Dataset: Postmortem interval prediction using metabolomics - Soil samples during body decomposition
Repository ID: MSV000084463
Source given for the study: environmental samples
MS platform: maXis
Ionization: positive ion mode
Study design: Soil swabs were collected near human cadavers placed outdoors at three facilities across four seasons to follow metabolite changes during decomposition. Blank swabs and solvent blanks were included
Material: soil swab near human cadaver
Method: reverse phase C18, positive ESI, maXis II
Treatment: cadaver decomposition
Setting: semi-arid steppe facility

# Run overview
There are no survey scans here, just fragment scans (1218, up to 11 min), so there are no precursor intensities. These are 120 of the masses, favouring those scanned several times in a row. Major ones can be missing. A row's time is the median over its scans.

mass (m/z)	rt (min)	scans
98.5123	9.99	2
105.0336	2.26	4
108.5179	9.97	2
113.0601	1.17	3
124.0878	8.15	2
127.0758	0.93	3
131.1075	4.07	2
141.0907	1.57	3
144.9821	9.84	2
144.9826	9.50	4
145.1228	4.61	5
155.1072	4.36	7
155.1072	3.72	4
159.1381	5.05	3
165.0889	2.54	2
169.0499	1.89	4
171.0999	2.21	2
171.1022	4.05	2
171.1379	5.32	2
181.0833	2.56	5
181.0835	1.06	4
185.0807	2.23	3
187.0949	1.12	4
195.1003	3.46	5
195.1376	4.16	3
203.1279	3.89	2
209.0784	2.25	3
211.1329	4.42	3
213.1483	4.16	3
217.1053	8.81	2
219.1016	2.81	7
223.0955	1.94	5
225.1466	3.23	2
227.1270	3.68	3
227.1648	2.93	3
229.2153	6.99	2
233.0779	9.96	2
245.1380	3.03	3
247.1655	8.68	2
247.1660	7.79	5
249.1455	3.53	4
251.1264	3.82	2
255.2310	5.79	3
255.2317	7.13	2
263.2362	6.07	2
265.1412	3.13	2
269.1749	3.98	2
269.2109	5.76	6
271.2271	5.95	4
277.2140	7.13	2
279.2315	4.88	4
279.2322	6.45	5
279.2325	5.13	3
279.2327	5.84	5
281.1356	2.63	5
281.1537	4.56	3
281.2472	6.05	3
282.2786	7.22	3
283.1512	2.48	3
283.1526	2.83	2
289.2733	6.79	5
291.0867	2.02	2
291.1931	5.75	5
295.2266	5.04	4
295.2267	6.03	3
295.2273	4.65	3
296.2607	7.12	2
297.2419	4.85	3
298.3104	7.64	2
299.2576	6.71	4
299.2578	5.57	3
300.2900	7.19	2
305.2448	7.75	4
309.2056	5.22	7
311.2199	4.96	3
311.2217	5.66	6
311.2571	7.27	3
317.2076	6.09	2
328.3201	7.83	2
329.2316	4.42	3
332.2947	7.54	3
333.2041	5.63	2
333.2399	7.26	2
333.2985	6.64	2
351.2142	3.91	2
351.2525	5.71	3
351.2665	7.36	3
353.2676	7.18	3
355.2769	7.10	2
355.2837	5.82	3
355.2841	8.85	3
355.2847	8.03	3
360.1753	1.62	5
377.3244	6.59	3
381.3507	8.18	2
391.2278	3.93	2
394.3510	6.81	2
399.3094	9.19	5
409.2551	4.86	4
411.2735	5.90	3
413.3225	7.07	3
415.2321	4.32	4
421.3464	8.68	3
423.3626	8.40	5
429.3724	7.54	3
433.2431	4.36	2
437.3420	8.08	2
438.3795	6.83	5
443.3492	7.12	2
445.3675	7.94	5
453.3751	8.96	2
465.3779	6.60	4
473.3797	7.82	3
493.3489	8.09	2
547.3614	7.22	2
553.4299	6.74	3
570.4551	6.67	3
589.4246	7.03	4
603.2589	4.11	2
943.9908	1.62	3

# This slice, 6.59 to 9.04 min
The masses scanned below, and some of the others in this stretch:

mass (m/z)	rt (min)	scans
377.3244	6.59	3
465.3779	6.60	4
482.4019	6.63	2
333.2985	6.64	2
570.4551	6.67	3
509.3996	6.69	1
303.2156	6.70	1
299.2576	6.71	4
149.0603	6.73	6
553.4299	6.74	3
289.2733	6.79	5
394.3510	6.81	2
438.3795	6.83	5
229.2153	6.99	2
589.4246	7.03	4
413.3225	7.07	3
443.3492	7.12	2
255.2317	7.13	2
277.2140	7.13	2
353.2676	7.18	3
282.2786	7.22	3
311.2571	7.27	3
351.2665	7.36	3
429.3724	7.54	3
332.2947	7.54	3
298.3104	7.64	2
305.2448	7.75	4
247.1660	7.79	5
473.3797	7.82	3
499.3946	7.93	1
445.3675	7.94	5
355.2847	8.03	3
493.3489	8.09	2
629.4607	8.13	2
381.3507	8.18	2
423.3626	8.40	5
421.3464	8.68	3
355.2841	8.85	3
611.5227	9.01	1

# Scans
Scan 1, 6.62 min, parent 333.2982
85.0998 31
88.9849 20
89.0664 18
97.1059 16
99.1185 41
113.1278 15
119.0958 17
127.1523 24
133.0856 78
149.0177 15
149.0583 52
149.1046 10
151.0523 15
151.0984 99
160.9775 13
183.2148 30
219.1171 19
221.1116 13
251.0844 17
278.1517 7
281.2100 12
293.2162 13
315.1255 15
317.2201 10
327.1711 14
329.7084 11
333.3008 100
Likely formula C19H40O4 ([M+H]+, ion C19H41O4+). Some main peaks are unassigned, so the spectrum may be mixed.

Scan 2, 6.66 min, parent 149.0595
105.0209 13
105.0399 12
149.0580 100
Composition C9H9O2+; not identified further. A better scan would help confirm this.

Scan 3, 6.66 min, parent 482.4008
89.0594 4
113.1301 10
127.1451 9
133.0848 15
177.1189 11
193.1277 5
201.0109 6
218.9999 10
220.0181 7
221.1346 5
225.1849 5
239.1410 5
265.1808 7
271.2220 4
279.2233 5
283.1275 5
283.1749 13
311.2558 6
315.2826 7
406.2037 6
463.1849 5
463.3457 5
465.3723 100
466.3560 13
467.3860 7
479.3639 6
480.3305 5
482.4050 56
Best ion formula, uncertain: C25H56NO7+. A better scan would help confirm this.

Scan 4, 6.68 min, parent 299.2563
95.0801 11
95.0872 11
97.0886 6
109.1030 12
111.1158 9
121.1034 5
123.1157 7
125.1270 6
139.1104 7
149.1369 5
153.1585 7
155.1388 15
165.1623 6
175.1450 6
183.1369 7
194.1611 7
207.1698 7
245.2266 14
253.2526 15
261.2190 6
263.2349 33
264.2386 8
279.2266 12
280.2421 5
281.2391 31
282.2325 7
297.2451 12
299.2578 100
Best ion formula, uncertain: C18H35O3+.

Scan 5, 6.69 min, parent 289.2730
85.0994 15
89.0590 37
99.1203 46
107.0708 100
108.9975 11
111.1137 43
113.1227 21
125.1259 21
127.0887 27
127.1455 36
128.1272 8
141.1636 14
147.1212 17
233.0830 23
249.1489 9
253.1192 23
Small ions: 141.1636 C10H21+, 89.0590 C4H9O2+, 85.0994 C6H13+. No confident formula. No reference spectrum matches.

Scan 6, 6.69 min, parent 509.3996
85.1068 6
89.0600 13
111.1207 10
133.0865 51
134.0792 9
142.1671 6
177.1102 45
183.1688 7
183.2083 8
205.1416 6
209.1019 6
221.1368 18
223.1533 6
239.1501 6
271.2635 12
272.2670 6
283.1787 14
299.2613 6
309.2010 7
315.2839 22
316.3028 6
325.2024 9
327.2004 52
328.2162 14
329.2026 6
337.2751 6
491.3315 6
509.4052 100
Likely formula C27H56O8 ([M+H]+, ion C27H57O8+). A better scan would help confirm this.
Fragment ions:
205.1416 C10H21O4+
209.1019 C8H17O6+
223.1533 C10H23O5+
239.1501 C10H23O6+
271.2635 C17H35O2+
327.2004 C14H31O8+
509.4052 precursor
Structure candidates for C27H56O8 [M+H]+, most likely first:
CCCCCCCCCCCCCOCCOCCOCCOCCOCCOCCOCCO 22%
CC(C)CCCCCCCCCCOCCOCCOCCOCCOCCOCCOCCO 9%
none of these 69%

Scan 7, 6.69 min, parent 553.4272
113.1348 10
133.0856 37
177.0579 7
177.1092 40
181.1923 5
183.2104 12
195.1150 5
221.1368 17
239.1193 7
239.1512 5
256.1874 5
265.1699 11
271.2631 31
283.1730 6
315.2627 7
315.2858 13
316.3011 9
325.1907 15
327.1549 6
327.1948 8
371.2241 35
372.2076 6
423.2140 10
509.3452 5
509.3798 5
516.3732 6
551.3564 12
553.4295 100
Best ion formula, uncertain: C29H61O9+. A better scan would help confirm this.

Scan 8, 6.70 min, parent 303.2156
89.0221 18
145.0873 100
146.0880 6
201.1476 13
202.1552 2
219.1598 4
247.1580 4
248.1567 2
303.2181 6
Likely dibutyl 2-butoxybutanedioate, CCCCOC(=O)CC(OCCCC)C(=O)OCCCC (C16H30O5, [M+H]+).
Fragment ions:
89.0221 C3H5O3+
145.0873 C7H13O3+
201.1476 C11H21O3+
303.2181 precursor
Structure candidates for C16H30O5 [M+H]+, most likely first:
dibutyl 2-butoxybutanedioate, CCCCOC(=O)CC(OCCCC)C(=O)OCCCC 71%
bis(2-methylpropyl) 2-(2-methylpropoxy)butanedioate, CC(C)COC(=O)CC(OCC(C)C)C(=O)OCC(C)C 3%
none of these 26%

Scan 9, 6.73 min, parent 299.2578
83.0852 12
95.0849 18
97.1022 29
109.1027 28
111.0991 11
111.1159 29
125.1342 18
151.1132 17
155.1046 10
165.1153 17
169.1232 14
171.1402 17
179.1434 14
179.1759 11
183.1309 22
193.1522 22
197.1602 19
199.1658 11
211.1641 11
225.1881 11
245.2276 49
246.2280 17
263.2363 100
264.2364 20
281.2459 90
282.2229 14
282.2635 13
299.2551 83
Composition C18H35O3+; not identified further.
Fragment ions:
83.0852 C6H11+
95.0849 C7H11+
97.1022 C7H13+
109.1027 C8H13+
111.1159 C8H15+
125.1342 C9H17+
151.1132 C10H15O+
169.1232 C10H17O2+
245.2276 C18H29+ loss of 3 H2O
263.2363 C18H31O+ loss of 2 H2O
281.2459 C18H33O2+ loss of H2O
299.2551 precursor

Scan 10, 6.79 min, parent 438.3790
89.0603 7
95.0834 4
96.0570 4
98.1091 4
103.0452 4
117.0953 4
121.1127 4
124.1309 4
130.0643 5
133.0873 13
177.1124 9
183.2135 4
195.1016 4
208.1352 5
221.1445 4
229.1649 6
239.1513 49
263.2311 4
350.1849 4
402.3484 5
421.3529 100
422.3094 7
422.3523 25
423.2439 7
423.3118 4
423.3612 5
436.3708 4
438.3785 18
Composition C23H52NO6+; not identified further.
Fragment ions:
421.3529 C23H49O6+ loss of NH3
422.3523 C22H48NO6+ loss of CH4
438.3785 precursor

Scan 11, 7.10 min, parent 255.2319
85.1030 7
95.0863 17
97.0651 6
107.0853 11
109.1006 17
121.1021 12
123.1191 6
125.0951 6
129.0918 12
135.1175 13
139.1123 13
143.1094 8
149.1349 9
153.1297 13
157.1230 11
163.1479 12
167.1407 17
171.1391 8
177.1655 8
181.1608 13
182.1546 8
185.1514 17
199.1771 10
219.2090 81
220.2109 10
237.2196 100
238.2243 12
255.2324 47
Composition C16H31O2+; not identified further.
Fragment ions:
85.1030 C6H13+
95.0863 C7H11+
97.0651 C6H9O+
107.0853 C8H11+
109.1006 C8H13+
121.1021 C9H13+
125.0951 C8H13O+
129.0918 C7H13O2+
135.1175 C10H15+
139.1123 C9H15O+
157.1230 C9H17O2+ loss of C7H14
171.1391 C10H19O2+ loss of C6H12
177.1655 C13H21+
185.1514 C11H21O2+ loss of C5H10
219.2090 C16H27+ loss of 2 H2O
237.2196 C16H29O+ loss of H2O
255.2324 precursor
Structure candidates for C16H30O2 [M+H]+, most likely first:
5-hexadecanolide, CCCCCCCCCCCC1CCCC(=O)O1 15%
none of these 85%

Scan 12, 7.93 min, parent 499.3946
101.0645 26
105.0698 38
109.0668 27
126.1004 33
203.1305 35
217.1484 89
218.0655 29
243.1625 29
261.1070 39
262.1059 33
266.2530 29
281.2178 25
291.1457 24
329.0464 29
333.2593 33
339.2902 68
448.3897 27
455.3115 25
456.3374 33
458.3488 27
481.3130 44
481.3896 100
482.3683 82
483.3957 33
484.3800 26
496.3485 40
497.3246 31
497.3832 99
Mass differences fit NH3 to 482.3683. No confident formula. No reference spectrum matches.

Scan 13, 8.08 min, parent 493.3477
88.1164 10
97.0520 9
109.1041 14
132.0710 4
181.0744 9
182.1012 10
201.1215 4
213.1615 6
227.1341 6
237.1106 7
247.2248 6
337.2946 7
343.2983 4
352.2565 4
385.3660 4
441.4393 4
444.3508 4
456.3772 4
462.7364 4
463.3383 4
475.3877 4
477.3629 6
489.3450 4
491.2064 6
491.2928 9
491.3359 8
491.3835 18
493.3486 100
Mass differences fit CH2O to 463.3383. No confident formula. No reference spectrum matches.

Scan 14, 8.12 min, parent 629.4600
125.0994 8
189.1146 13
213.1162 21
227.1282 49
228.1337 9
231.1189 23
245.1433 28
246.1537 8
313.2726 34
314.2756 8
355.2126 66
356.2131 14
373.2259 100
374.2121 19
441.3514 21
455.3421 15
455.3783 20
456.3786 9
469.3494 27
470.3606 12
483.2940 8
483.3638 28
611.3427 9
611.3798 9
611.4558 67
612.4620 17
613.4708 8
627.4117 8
Mass differences fit H2O to 611.4558. No confident formula. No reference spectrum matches.

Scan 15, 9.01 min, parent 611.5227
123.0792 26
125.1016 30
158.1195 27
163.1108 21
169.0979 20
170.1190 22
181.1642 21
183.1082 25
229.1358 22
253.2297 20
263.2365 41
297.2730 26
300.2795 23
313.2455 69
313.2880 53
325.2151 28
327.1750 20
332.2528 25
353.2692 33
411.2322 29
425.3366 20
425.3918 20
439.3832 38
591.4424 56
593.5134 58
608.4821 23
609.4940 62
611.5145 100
Mass differences fit H2O to 593.5134. No confident formula. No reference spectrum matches.

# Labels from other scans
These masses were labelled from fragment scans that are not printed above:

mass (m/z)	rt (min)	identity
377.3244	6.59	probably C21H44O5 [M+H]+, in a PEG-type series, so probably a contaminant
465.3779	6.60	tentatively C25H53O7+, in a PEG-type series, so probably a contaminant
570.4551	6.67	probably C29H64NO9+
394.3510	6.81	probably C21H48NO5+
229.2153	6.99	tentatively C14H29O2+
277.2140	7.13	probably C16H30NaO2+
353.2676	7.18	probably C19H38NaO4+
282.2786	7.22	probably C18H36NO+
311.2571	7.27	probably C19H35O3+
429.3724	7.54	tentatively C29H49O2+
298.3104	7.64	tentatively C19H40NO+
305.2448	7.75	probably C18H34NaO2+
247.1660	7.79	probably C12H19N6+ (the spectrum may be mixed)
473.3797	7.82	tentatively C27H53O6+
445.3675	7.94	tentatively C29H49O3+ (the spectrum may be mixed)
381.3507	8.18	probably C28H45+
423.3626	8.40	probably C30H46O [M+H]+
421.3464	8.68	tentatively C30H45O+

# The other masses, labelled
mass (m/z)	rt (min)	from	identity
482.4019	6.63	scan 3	tentatively C25H56NO7+
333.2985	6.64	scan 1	probably C19H40O4 [M+H]+ (the spectrum may be mixed), in a PEG-type series, so probably a contaminant
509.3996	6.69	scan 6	probably C27H56O8 [M+H]+, in a PEG-type series, so probably a contaminant
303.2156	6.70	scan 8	likely dibutyl 2-butoxybutanedioate, C16H30O5 [M+H]+, usually a lab contaminant
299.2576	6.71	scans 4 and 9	tentatively C18H35O3+
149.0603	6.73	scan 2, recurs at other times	probably C9H9O2+ (perhaps background, or a peak's tail)
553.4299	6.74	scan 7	tentatively C29H61O9+, in a PEG-type series, so probably a contaminant
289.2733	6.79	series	likely an ethoxylated polymer, one of a series 44.026 Da apart in neutral mass
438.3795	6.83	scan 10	C23H52NO6+
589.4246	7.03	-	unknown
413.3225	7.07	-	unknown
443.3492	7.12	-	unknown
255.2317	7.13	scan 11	C16H31O2+
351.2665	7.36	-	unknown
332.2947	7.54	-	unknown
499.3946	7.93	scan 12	unknown
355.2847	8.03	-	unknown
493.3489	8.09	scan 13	unknown
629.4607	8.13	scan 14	unknown
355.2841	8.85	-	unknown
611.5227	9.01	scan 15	unknown